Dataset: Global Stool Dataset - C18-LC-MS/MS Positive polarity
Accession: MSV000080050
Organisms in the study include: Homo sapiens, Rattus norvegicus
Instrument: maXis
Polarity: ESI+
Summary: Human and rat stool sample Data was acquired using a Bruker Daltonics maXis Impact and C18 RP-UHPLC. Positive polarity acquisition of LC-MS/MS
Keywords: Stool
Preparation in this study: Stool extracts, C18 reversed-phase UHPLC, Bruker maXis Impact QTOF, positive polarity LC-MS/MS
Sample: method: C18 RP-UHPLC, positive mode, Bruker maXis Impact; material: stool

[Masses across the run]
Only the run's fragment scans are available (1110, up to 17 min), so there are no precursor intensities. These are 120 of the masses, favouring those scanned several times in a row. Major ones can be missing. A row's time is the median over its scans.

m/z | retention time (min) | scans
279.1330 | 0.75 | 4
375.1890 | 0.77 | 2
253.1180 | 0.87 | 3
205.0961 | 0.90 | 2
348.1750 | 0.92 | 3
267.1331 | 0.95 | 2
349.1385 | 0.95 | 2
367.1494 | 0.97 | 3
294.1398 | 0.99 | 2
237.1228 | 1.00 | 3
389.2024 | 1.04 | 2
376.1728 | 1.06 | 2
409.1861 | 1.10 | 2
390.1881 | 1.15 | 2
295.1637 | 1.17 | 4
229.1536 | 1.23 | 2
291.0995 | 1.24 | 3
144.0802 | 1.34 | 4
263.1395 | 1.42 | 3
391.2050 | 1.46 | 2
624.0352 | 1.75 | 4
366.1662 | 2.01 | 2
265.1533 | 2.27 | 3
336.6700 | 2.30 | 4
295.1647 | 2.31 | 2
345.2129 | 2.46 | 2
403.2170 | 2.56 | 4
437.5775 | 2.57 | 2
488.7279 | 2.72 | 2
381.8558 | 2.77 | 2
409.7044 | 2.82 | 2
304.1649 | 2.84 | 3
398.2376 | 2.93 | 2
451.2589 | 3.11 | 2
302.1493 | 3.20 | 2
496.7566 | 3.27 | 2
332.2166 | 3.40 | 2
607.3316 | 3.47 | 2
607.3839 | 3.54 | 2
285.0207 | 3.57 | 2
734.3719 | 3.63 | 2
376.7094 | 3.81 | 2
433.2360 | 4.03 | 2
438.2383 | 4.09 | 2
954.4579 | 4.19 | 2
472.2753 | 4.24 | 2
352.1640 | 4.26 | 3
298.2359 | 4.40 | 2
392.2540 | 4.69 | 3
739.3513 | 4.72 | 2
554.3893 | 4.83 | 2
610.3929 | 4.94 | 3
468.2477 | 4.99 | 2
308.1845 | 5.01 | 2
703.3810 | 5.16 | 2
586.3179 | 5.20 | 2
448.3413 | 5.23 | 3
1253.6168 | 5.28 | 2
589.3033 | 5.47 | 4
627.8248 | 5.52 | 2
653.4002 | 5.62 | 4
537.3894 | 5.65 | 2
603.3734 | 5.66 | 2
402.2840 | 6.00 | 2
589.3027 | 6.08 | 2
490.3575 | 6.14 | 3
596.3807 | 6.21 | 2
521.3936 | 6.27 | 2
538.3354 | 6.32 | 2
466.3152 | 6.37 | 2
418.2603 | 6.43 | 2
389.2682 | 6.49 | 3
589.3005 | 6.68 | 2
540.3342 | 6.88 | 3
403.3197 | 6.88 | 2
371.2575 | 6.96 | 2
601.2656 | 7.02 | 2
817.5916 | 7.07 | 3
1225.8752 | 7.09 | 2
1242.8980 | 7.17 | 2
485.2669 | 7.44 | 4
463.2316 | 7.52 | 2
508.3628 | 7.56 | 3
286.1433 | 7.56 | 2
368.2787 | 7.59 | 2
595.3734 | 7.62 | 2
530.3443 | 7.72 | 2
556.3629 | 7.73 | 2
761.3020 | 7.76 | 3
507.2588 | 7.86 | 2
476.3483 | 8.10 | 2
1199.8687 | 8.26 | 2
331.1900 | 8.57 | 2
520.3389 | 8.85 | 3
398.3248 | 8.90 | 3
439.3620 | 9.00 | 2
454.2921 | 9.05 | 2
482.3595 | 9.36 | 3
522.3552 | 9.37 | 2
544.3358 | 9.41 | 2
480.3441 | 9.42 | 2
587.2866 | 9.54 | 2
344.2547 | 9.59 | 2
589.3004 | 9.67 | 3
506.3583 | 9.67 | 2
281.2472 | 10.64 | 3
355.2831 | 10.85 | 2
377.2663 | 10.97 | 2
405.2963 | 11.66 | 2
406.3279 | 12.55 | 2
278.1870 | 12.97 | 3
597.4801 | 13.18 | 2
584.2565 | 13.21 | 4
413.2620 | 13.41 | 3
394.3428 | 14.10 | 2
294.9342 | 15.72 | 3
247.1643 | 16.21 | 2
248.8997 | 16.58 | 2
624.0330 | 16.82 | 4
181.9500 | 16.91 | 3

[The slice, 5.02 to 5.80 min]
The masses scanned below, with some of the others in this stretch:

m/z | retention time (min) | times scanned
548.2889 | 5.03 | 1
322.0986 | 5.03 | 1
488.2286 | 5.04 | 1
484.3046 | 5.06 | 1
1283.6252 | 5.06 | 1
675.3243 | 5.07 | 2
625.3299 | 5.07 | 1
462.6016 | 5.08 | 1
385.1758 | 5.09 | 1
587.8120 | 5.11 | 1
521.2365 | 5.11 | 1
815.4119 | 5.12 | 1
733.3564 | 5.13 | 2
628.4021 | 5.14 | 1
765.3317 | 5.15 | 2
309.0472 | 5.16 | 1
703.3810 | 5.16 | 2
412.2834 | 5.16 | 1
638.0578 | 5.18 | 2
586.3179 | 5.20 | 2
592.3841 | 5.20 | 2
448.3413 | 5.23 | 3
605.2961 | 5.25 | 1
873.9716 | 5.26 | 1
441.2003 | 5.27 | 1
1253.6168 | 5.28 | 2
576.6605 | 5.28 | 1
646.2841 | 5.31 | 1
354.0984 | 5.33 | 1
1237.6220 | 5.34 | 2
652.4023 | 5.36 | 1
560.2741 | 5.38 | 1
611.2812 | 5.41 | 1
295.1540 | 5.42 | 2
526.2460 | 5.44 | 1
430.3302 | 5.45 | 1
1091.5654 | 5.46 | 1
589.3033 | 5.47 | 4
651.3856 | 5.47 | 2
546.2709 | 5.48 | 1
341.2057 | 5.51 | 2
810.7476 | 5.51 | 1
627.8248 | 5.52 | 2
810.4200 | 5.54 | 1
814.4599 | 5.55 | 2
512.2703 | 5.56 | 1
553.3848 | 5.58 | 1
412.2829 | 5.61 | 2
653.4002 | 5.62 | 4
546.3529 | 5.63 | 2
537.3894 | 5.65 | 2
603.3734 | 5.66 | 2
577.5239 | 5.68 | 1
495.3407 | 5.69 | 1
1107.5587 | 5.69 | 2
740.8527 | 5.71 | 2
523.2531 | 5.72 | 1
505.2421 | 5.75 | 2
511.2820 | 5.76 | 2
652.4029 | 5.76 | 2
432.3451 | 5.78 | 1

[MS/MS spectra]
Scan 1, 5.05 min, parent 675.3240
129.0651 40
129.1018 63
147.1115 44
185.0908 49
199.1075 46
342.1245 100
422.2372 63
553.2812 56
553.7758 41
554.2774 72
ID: Fragments with one fitting formula: 147.1115 C6H15N2O2+, 129.0651 C5H9N2O2+.

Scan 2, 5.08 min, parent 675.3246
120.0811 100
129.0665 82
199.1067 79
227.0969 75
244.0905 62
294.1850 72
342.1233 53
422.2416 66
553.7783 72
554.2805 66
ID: Fragments with one fitting formula: 120.0811 C8H10N+.

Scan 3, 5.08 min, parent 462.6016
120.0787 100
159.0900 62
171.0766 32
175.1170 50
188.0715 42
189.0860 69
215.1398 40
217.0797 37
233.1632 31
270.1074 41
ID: Fragments with one fitting formula: 159.0900 C10H11N2+.

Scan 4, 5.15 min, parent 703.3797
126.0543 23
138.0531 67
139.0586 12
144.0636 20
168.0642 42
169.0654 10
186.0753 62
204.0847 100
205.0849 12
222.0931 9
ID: Tentatively CC(=O)NC1C(OC2CCC3(C)C(C2)CC(O)C2C3CCC3(C)C(C(C)CCC(=O)NCCS(=O)(=O)O)CCC23)OC(CO)C(O)C1O or a related isomer (C34H58N2O11S, [M+H]+). (p = 0.51). Likely class: Steroids and steroid derivatives.
Peaks:
222.0931: C12H16NOS+
205.0849: C12H13O3+
204.0847: C8H14NO5+
186.0753: C8H12NO4+
168.0642: C8H10NO3+
144.0636: C6H10NO3+
138.0531: C7H8NO2+
126.0543: C6H8NO2+
Chance of each structure for C34H58N2O11S [M+H]+:
CC(=O)NC1C(OC2CCC3(C)C(C2)CC(O)C2C3CCC3(C)C(C(C)CCC(=O)NCCS(=O)(=O)O)CCC23)OC(CO)C(O)C1O, p=36%
CC(=O)NC1C(OC2CCC3(C)C(CCC4C3CC(O)C3(C)C(C(C)CCC(=O)NCCS(=O)(=O)O)CCC43)C2)OC(CO)C(O)C1O, p=10%
CC(=O)NC1C(OC2CC3CC(O)CCC3(C)C3CCC4(C)C(C(C)CCC(=O)NCCS(=O)(=O)O)CCC4C23)OC(CO)C(O)C1O (in silico), p=5%
not listed, p=49%

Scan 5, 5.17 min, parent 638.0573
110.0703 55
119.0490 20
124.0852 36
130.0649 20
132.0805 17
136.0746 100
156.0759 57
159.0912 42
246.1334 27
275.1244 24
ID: Fragments with one fitting formula: 132.0805 C9H10N+, 130.0649 C9H8N+, 110.0703 C5H8N3+.

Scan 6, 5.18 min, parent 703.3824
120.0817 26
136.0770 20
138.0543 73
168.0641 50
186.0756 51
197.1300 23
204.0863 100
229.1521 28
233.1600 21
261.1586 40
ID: Tentatively CC(=O)NC1C(OC2CCC3(C)C(C2)CC(O)C2C3CCC3(C)C(C(C)CCC(=O)NCCS(=O)(=O)O)CCC23)OC(CO)C(O)C1O or a related isomer (C34H58N2O11S, [M+H]+). (p = 0.51). Likely class: Steroids and steroid derivatives. This scan alone may not settle the call.
Peaks:
261.1586: C15H21N2O2+
229.1521: C11H21N2O3+
204.0863: C8H14NO5+
186.0756: C8H12NO4+
168.0641: C8H10NO3+
138.0543: C7H8NO2+
Chance of each structure for C34H58N2O11S [M+H]+:
CC(=O)NC1C(OC2CCC3(C)C(C2)CC(O)C2C3CCC3(C)C(C(C)CCC(=O)NCCS(=O)(=O)O)CCC23)OC(CO)C(O)C1O, p=32%
CC(=O)NC1C(OC2CCC3(C)C(CCC4C3CC(O)C3(C)C(C(C)CCC(=O)NCCS(=O)(=O)O)CCC43)C2)OC(CO)C(O)C1O, p=9%
CC(=O)NC1C(OC2CC3CC(O)CCC3(C)C3CCC4(C)C(C(C)CCC(=O)NCCS(=O)(=O)O)CCC4C23)OC(CO)C(O)C1O (in silico), p=5%
not listed, p=54%

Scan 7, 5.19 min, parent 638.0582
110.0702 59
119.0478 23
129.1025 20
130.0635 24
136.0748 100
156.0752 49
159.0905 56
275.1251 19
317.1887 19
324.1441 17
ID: Fragments with one fitting formula: 159.0905 C10H11N2+, 156.0752 C6H10N3O2+, 129.1025 C6H13N2O+, 110.0702 C5H8N3+.

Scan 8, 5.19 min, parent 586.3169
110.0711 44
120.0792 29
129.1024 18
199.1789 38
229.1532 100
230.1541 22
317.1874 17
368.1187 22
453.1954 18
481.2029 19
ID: Fragments with one fitting formula: 129.1024 C6H13N2O+.

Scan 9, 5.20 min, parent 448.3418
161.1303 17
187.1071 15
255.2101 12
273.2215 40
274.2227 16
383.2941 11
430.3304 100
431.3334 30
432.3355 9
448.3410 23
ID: Composition C27H46NO4+; not identified further. This scan alone may not settle the call. (p = 0.96).
Peaks:
448.3410: C27H46NO4+ precursor
430.3304: C27H44NO3+ (H2O lost)
383.2941: C26H39O2+
273.2215: C19H29O+ (C8H17NO3 lost)
255.2101: C19H27+ (C8H19NO4 lost)

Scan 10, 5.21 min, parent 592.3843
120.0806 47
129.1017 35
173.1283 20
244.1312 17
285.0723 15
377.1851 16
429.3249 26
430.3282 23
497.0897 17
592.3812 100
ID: Precursor loses C6H10O5 to 430.3282. Fragments with one fitting formula: 120.0806 C8H10N+.

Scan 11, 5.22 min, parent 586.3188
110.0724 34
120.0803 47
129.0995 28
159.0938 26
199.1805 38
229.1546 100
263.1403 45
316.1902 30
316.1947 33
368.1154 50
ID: Fragments with one fitting formula: 120.0803 C8H10N+.

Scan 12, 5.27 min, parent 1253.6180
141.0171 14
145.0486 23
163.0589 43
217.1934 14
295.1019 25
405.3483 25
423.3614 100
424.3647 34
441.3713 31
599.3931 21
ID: Tentatively CC1(C)CC(OC2OCC(O)C(O)C2OC2OC(CO)C(O)C(O)C2O)C2(C)CCC3(C)C(=CCC4C5(C)CCC(OC6OC(C(=O)O)C(O)C(O)C6OC6OC(CO)C(O)C(O)C6OC6OC(CO)C(O)C(O)C6O)C(C)(CO)C5CCC43C)C2C1 or a related isomer (C59H96O28, [M+H]+). (p = 0.51).
Peaks:
441.3713: C30H49O2+
423.3614: C30H47O+
405.3483: C30H45+
295.1019: C11H19O9+
217.1934: C16H25+
163.0589: C6H11O5+
145.0486: C6H9O4+
141.0171: C6H5O4+

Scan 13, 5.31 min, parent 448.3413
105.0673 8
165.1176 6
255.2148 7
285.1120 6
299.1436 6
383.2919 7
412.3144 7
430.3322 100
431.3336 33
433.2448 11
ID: Composition C27H46NO4+; not identified further. This scan alone may not settle the call.

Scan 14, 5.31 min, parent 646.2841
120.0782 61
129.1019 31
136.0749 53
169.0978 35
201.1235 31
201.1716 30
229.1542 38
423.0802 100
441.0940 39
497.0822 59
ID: Fragments with one fitting formula: 129.1019 C6H13N2O+.

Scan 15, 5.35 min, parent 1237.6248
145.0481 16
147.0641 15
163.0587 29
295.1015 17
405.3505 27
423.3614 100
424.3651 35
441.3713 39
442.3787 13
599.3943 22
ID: Ion C59H97O27+, likely [M+H]+ of C59H96O27; structure open. (p = 0.96).
Peaks:
442.3787: C30H50O2+•
441.3713: C30H49O2+
423.3614: C30H47O+
405.3505: C30H45+
295.1015: C11H19O9+
163.0587: C6H11O5+
147.0641: C6H11O4+
145.0481: C6H9O4+
Chance of each structure for C59H96O27 [M+H]+:
CC1OC(OC2C(OC3C(C(=O)O)OC(OC4CCC5(C)C(CCC6(C)C5CCC57OCC8(CCC(C)(C)CC85)C(O)CC67C)C4(C)C)C(OC4OC(CO)C(OC5OC(CO)C(O)C5O)C(O)C4O)C3O)OC(CO)C(O)C2O)C(O)C(O)C1O, p=7%
CC1OC(OC2C(OC3C(O)C(C(=O)O)OC(OC4CCC5(C)C(CCC6(C)C5CCC57OCC8(CCC(C)(C)CC85)C(O)CC67C)C4(C)C)C3OC3OC(CO)C(OC4OCC(O)C(O)C4O)C(O)C3O)OC(CO)C(O)C2O)C(O)C(O)C1O, p=6%
CC1OC(OC2C(OC3C(OC4CCC5(C)C(CCC6(C)C5CC=C5C7CC(C)(C)CC(OC8OCC(O)C(O)C8OC8OC(CO)C(O)C(O)C8O)C7(C)CCC56C)C4(C)CO)OC(C(=O)O)C(O)C3O)OC(CO)C(O)C2O)C(O)C(O)C1O, p=4%
not listed, p=83%

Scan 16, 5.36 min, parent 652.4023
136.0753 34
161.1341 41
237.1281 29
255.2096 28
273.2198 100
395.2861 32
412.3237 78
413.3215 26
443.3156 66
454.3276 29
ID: Fragments with one fitting formula: 136.0753 C8H10NO+.

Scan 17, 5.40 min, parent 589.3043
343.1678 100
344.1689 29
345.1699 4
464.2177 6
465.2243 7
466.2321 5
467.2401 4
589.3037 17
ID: [M+H]+ of C33H40N4O6; best candidate, uncertain: C=CC1=C(C)C(CC2=NC(=Cc3[nH]c(CC4NC(=O)C(C)=C4CC)c(C)c3CCC(=O)O)C(CCC(=O)O)=C2C)NC1=O. (p = 0.59). Likely class: Tetrapyrroles and derivatives.
Peaks:
589.3037: C33H41N4O6+ precursor
465.2243: C28H33O6+ (C5H8N4 lost)
343.1678: C24H23O2+
Chance of each structure for C33H40N4O6 [M+H]+:
C=CC1=C(C)C(CC2=NC(=Cc3[nH]c(CC4NC(=O)C(C)=C4CC)c(C)c3CCC(=O)O)C(CCC(=O)O)=C2C)NC1=O, p=59%
not listed, p=41%

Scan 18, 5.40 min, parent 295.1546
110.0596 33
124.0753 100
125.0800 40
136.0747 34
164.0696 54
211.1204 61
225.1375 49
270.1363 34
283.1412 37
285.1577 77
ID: No annotation.

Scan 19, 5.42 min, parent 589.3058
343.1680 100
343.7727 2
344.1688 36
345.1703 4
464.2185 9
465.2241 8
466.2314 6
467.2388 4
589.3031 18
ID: [M+H]+ of C33H40N4O6; best candidate, uncertain: C=CC1=C(C)C(CC2=NC(=Cc3[nH]c(CC4NC(=O)C(C)=C4CC)c(C)c3CCC(=O)O)C(CCC(=O)O)=C2C)NC1=O. (p = 0.59).
Peaks:
589.3031: C33H41N4O6+ precursor
466.2314: C26H32N3O5+ (C7H9NO lost)
465.2241: C28H33O6+ (C5H8N4 lost)
343.1680: C24H23O2+
Chance of each structure for C33H40N4O6 [M+H]+:
C=CC1=C(C)C(CC2=NC(=Cc3[nH]c(CC4NC(=O)C(C)=C4CC)c(C)c3CCC(=O)O)C(CCC(=O)O)=C2C)NC1=O, p=59%
not listed, p=41%

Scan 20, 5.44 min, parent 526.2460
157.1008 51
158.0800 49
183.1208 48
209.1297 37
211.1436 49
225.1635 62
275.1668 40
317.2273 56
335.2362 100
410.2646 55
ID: Best ion formula, uncertain: C26H40NO8S+. (p = 0.78).
Peaks:
410.2646: C23H38O6+•
317.2273: C21H33S+
275.1668: C14H27O3S+
225.1635: C17H21+
158.0800: C7H12NO3+
157.1008: C12H13+
Chance of each structure for C26H41NO9S [M+H-H2O]+:
Glycocholenate sulfate, CC(C=CC(=O)NCC(=O)O)C1CCC2C3C(O)CC4CC(OS(=O)(=O)O)CCC4(C)C3CC(O)C12C, p=13%
not listed, p=87%

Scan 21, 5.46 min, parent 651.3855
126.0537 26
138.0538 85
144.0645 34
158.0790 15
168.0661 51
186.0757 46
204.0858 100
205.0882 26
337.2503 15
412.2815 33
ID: Best ion formula, uncertain: C34H55N2O10+. (p = 0.56).
Peaks:
412.2815: C26H38NO3+
337.2503: C24H33O+
204.0858: C8H14NO5+
186.0757: C8H12NO4+
168.0661: C11H8N2+•
144.0645: C6H10NO3+
138.0538: C7H8NO2+
126.0537: C6H8NO2+

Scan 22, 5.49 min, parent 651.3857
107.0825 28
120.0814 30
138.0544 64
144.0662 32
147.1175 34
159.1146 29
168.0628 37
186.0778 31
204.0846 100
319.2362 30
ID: Unassigned.

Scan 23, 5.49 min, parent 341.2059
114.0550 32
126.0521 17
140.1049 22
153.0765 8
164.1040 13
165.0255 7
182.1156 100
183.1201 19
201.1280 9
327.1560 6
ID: Best ion formula, uncertain: C17H29N2O5+. (p = 0.54).
Peaks:
182.1156: C10H16NO2+ (C7H13NO3 lost)
114.0550: C5H8NO2+

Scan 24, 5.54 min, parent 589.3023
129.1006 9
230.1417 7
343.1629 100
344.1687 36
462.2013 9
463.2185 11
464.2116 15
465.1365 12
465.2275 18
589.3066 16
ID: [M+H]+ of C33H40N4O6; best candidate, uncertain: C=CC1=C(C)C(CC2=NC(=Cc3[nH]c(CC4NC(=O)C(C)=C4CC)c(C)c3CCC(=O)O)C(CCC(=O)O)=C2C)NC1=O. (p = 0.54).
Peaks:
463.2185: C27H31N2O5+ (C6H10N2O lost)
343.1629: C19H23N2O4+
129.1006: C6H13N2O+
Chance of each structure for C33H40N4O6 [M+H]+:
C=CC1=C(C)C(CC2=NC(=Cc3[nH]c(CC4NC(=O)C(C)=C4CC)c(C)c3CCC(=O)O)C(CCC(=O)O)=C2C)NC1=O, p=54%
C=CC1=C(C)C(=O)NC1CC1=NC(=Cc2[nH]c(CC3NC(=O)C(CC)=C3C)c(C)c2CCC(=O)O)C(CCC(=O)O)=C1C, p=3%
not listed, p=43%

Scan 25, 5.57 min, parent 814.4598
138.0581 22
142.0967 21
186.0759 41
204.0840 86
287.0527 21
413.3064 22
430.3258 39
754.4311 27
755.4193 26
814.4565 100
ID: Best ion formula, uncertain: C41H68NO15+.

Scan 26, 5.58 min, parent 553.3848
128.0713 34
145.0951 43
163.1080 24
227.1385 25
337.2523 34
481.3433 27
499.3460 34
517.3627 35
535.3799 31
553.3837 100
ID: Best ion formula, uncertain: C30H53N2O7+. This scan alone may not settle the call.

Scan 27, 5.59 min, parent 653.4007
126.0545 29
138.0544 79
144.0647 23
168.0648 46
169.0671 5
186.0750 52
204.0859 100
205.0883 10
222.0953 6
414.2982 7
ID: Tentatively CC(=O)NC1C(OC2CCC3(C)C(C2)CC(O)C2C3CCC3(C)C(C(C)CCC(=O)NCC(=O)O)CCC23)OC(CO)C(O)C1O or a related isomer (C34H56N2O10, [M+H]+). (p = 0.50).
Peaks:
414.2982: C26H40NO3+
222.0953: C8H16NO6+
204.0859: C8H14NO5+
186.0750: C8H12NO4+
168.0648: C8H10NO3+
144.0647: C6H10NO3+
138.0544: C7H8NO2+
126.0545: C6H8NO2+

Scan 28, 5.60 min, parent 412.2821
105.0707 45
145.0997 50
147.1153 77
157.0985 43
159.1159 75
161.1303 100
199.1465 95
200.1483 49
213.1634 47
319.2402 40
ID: Ion C26H38NO3+, likely [M+H-2H2O]+ of C26H41NO5; structure open. (p = 0.86).
Peaks:
319.2402: C24H31+ (C2H7NO3 lost)
213.1634: C16H21+ (C10H17NO3 lost)
199.1465: C15H19+
159.1159: C12H15+
147.1153: C11H15+
145.0997: C11H13+

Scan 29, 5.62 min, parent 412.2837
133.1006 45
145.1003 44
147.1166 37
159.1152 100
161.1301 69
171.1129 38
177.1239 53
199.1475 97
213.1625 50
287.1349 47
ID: Ion C26H38NO3+, likely [M+H-2H2O]+ of C26H41NO5; structure open.

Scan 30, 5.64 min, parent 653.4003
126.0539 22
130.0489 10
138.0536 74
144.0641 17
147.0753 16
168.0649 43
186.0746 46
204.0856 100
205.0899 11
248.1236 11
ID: Ion C34H57N2O10+, likely [M+H]+ of C34H56N2O10; structure open. (p = 0.95). Likely class: Steroids and steroid derivatives.
Peaks:
204.0856: C8H14NO5+
186.0746: C8H12NO4+
168.0649: C8H10NO3+
147.0753: C5H11N2O3+
144.0641: C6H10NO3+
138.0536: C7H8NO2+
130.0489: C5H8NO3+
126.0539: C6H8NO2+

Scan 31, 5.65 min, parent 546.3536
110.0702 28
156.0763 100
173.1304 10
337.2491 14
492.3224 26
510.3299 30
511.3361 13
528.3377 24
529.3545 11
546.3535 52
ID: Formula C30H47N3O6, ion [M+H]+. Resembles His-CA (CC(CCC(=O)NC(Cc1c[nH]cn1)C(=O)O)C1CCC2C3C(O)CC4CC(O)CCC4(C)C3CC(O)C12C) but not peak for peak; possibly an isomer.
Peaks:
546.3535: C30H48N3O6+ precursor
510.3299: C30H44N3O4+ (2 H2O lost)
492.3224: C30H42N3O3+ (3 H2O lost)
173.1304: C13H17+
156.0763: C6H10N3O2+
110.0702: C5H8N3+

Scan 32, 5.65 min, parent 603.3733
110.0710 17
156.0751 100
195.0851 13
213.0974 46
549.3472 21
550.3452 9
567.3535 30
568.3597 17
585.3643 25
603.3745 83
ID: Ion C32H51N4O7+, likely [M+H]+ of C32H50N4O7; structure open. (p = 0.95).
Peaks:
603.3745: C32H51N4O7+ precursor
585.3643: C32H49N4O6+ (H2O lost)
568.3597: C32H48N4O5+•
567.3535: C32H47N4O5+ (2 H2O lost)
550.3452: C29H48N3O7+ (C3H3N lost)
549.3472: C30H49N2O7+ (C2H2N2 lost)
213.0974: C8H13N4O3+
195.0851: C7H15O6+
156.0751: C6H10N3O2+
110.0710: C5H8N3+
Chance of each structure for C32H50N4O7 [M+H]+:
CC(CCC(=O)NCC(=O)NC(Cc1cnc[nH]1)C(=O)O)C1CCC2C3C(O)CC4CC(O)CCC4(C)C3CC(O)C12C (in silico), p=13%
CC(CCC(=O)NCC(=O)NC(Cc1cnc[nH]1)C(=O)O)C1CCC2C3C(O)C(O)C4CC(O)CCC4(C)C3CCC12C (in silico), p=8%
not listed, p=79%

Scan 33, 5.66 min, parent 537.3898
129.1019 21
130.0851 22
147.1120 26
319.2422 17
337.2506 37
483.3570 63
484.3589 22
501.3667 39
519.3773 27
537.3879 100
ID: C30H52N2O6, seen as [M+H]+. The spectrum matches Lys-CA, CC(CCC(=O)NC(CCCCN)C(=O)O)C1CCC2C3C(O)CC4CC(O)CCC4(C)C3CC(O)C12C (MSI level 2).
Peaks:
537.3879: C30H53N2O6+ precursor
519.3773: C30H51N2O5+ (H2O lost)
501.3667: C30H49N2O4+ (2 H2O lost)
483.3570: C30H47N2O3+ (3 H2O lost)
147.1120: C6H15N2O2+
130.0851: C6H12NO2+
129.1019: C6H13N2O+

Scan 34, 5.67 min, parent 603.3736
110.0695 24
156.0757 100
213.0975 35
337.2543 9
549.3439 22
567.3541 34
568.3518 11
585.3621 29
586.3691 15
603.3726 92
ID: Ion C32H51N4O7+, likely [M+H]+ of C32H50N4O7; structure open. (p = 0.95).
Peaks:
603.3726: C32H51N4O7+ precursor
586.3691: C32H50N4O6+•
585.3621: C32H49N4O6+ (H2O lost)
567.3541: C32H47N4O5+ (2 H2O lost)
549.3439: C32H45N4O4+ (3 H2O lost)
213.0975: C8H13N4O3+
156.0757: C6H10N3O2+
Chance of each structure for C32H50N4O7 [M+H]+:
CC(CCC(=O)NCC(=O)NC(Cc1cnc[nH]1)C(=O)O)C1CCC2C3C(O)CC4CC(O)CCC4(C)C3CC(O)C12C (in silico), p=13%
CC(CCC(=O)NCC(=O)NC(Cc1cnc[nH]1)C(=O)O)C1CCC2C3C(O)C(O)C4CC(O)CCC4(C)C3CCC12C (in silico), p=8%
not listed, p=79%

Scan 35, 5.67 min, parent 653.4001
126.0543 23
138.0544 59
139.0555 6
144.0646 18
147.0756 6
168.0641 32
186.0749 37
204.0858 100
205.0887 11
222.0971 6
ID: Ion C34H57N2O10+, likely [M+H]+ of C34H56N2O10; structure open. (p = 0.96).
Peaks:
222.0971: C8H16NO6+
204.0858: C8H14NO5+
186.0749: C8H12NO4+
168.0641: C8H10NO3+
147.0756: C5H11N2O3+
144.0646: C6H10NO3+
138.0544: C7H8NO2+
126.0543: C6H8NO2+

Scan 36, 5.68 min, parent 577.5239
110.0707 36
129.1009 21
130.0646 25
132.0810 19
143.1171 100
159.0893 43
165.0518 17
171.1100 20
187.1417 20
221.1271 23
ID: Fragments with one fitting formula: 132.0810 C9H10N+, 130.0646 C9H8N+.

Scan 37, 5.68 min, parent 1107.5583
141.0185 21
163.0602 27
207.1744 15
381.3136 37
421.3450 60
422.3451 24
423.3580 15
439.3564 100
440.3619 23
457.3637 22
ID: Tentatively CC1(C)CC2C3=CCC4C5(C)CCC(OC6OC(C(=O)O)C(O)C(O)C6OC6OC(CO)C(O)C(O)C6O)C(C)(CO)C5CCC4(C)C3(C)CCC2(C)C(OC2OCC(O)C(O)C2OC2OC(CO)C(O)C(O)C2O)C1O or a related isomer (C53H86O24, [M+H]+). (p = 0.52).
Peaks:
457.3637: C30H49O3+
439.3564: C30H47O2+
423.3580: C30H47O+
421.3450: C30H45O+
381.3136: C27H41O+
207.1744: C14H23O+
163.0602: C6H11O5+
141.0185: C6H5O4+

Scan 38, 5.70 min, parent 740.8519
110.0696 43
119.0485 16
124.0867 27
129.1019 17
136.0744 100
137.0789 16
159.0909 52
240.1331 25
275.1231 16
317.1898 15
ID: Fragments with one fitting formula: 159.0909 C10H11N2+, 129.1019 C6H13N2O+.

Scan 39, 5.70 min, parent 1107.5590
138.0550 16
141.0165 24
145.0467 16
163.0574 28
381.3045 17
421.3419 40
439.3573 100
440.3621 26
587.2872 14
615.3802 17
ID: Likely Soyasaponin A2, CC1(C)CC2C3=CCC4C5(C)CCC(OC6OC(C(=O)O)C(O)C(O)C6OC6OC(CO)C(O)C(O)C6O)C(C)(CO)C5CCC4(C)C3(C)CCC2(C)C(OC2OCC(O)C(OC3OC(CO)C(O)C(O)C3O)C2O)C1O or a close isomer (C53H86O24, [M+H]+).

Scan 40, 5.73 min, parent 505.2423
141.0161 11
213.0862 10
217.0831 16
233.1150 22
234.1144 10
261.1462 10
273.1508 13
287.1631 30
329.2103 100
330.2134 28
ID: Best ion formula, uncertain: C27H37O9+. This scan alone may not settle the call. (p = 0.75).
Peaks:
329.2103: C21H29O3+ (C6H8O6 lost)
287.1631: C18H23O3+
261.1462: C16H21O3+
233.1150: C14H17O3+

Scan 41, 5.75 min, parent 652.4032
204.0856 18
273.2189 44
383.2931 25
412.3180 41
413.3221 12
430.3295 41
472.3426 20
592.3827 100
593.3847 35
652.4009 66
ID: Ion C35H58NO10+, likely [M+H]+ of C35H57NO10; structure open. (p = 0.93). Likely class: Steroids and steroid derivatives.
Peaks:
652.4009: C35H58NO10+ precursor
592.3827: C33H54NO8+ (C2H4O2 lost)
472.3426: C29H46NO4+ (C6H12O6 lost)
430.3295: C27H44NO3+
412.3180: C27H42NO2+
383.2931: C26H39O2+
273.2189: C19H29O+
204.0856: C8H14NO5+
Chance of each structure for C35H57NO10 [M+H]+:
CC(=O)OC1CC(CO)CNC12OC1CC3C4CCC5CC(OC6OC(CO)C(O)C(O)C6O)CCC5(C)C4CCC3(C)C1C2C (in silico), p=15%
not listed, p=85%

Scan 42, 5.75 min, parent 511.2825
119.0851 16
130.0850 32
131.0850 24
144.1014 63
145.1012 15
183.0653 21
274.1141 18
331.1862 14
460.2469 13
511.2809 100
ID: Best ion formula, uncertain: C26H43N2O6S+. This scan alone may not settle the call. (p = 0.73).
Peaks:
511.2809: C26H43N2O6S+ precursor
331.1862: C15H27N2O6+ (C11H16S lost)
274.1141: C11H18N2O6+•
183.0653: C9H11O4+
145.1012: C11H13+
144.1014: C7H14NO2+
131.0850: C10H11+
130.0850: C6H12NO2+
119.0851: C9H11+
Chance of each structure for C26H42N2O6S [M+H]+:
Leukotriene d4 methyl ester, CCCCCC=CCC=CC=CC=CC(SCC(N)C(=O)NCC(=O)O)C(O)CCCC(=O)OC, p=25%
not listed, p=75%

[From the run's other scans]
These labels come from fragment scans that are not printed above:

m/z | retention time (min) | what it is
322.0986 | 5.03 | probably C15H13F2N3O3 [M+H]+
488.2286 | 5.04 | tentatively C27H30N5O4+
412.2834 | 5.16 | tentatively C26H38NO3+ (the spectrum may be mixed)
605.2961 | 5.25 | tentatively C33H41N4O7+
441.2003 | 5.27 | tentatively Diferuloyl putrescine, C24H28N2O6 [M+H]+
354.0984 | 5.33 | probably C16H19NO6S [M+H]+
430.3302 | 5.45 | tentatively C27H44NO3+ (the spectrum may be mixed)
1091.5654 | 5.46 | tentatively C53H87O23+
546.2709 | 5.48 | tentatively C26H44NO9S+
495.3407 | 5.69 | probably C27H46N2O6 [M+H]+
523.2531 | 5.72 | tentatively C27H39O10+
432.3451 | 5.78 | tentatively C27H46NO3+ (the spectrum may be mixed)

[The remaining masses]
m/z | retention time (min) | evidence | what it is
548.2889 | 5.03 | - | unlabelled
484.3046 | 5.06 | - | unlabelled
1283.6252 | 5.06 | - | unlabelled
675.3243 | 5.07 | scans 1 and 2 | unlabelled
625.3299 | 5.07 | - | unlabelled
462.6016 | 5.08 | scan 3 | unlabelled
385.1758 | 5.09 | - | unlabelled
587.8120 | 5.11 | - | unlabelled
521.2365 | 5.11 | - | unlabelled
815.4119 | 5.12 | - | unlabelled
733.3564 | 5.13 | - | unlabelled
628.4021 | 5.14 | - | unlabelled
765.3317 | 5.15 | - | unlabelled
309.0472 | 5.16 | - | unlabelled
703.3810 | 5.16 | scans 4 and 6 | tentatively CC(=O)NC1C(OC2CCC3(C)C(C2)CC(O)C2C3CCC3(C)C(C(C)CCC(=O)NCCS(=O)(=O)O)CCC23)OC(CO)C(O)C1O or an isomer, C34H58N2O11S [M+H]+
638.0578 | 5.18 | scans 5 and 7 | unlabelled
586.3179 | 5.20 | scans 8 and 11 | unlabelled
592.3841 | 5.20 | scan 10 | unlabelled
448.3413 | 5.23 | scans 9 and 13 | probably C27H46NO4+
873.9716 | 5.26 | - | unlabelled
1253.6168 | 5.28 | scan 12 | tentatively CC1(C)CC(OC2OCC(O)C(O)C2OC2OC(CO)C(O)C(O)C2O)C2(C)CCC3(C)C(=CCC4C5(C)CCC(OC6OC(C(=O)O)C(O)C(O)C6OC6OC(CO)C(O)C(O)C6OC6OC(CO)C(O)C(O)C6O)C(C)(CO)C5CCC43C)C2C1 or an isomer, C59H96O28 [M+H]+
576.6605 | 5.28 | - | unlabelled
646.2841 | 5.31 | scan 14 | unlabelled
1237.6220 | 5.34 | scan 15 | probably C59H96O27 [M+H]+
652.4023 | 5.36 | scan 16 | unlabelled
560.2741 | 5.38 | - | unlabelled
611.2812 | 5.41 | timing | probably [M+Na]+ of the molecule that gives 589.3033 (C33H40N4O6)
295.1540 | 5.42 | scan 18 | unlabelled
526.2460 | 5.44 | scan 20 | tentatively C26H40NO8S+
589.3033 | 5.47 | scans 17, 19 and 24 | tentatively C=CC1=C(C)C(CC2=NC(=Cc3[nH]c(CC4NC(=O)C(C)=C4CC)c(C)c3CCC(=O)O)C(CCC(=O)O)=C2C)NC1=O, C33H40N4O6 [M+H]+
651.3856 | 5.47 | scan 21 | tentatively C34H55N2O10+
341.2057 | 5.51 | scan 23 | tentatively C17H29N2O5+
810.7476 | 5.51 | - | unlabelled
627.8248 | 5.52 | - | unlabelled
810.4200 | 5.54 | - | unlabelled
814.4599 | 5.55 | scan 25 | tentatively C41H68NO15+
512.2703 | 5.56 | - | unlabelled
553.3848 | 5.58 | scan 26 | tentatively C30H53N2O7+
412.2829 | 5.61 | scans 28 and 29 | probably C26H41NO5 [M+H-2H2O]+
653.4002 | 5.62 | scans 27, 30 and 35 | tentatively CC(=O)NC1C(OC2CCC3(C)C(C2)CC(O)C2C3CCC3(C)C(C(C)CCC(=O)NCC(=O)O)CCC23)OC(CO)C(O)C1O or an isomer, C34H56N2O10 [M+H]+
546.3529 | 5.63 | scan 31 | tentatively His-CA or an isomer, C30H47N3O6 [M+H]+
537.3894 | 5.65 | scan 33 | putatively Lys-CA, C30H52N2O6 [M+H]+
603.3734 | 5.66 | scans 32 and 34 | probably C32H50N4O7 [M+H]+
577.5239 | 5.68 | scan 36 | unlabelled
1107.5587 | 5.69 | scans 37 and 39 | likely Soyasaponin A2 or an isomer, C53H86O24 [M+H]+
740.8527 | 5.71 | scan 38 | unlabelled
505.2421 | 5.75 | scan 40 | tentatively C27H37O9+
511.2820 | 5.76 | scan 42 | tentatively C26H43N2O6S+
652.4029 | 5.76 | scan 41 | probably C35H57NO10 [M+H]+

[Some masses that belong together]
- At 5.47 min, 2 masses probably come from one molecule, tentatively C=CC1=C(C)C(CC2=NC(=Cc3[nH]c(CC4NC(=O)C(C)=C4CC)c(C)c3CCC(=O)O)C(CCC(=O)O)=C2C)NC1=O (C33H40N4O6): 589.3033 [M+H]+ and 611.2812 [M+Na]+.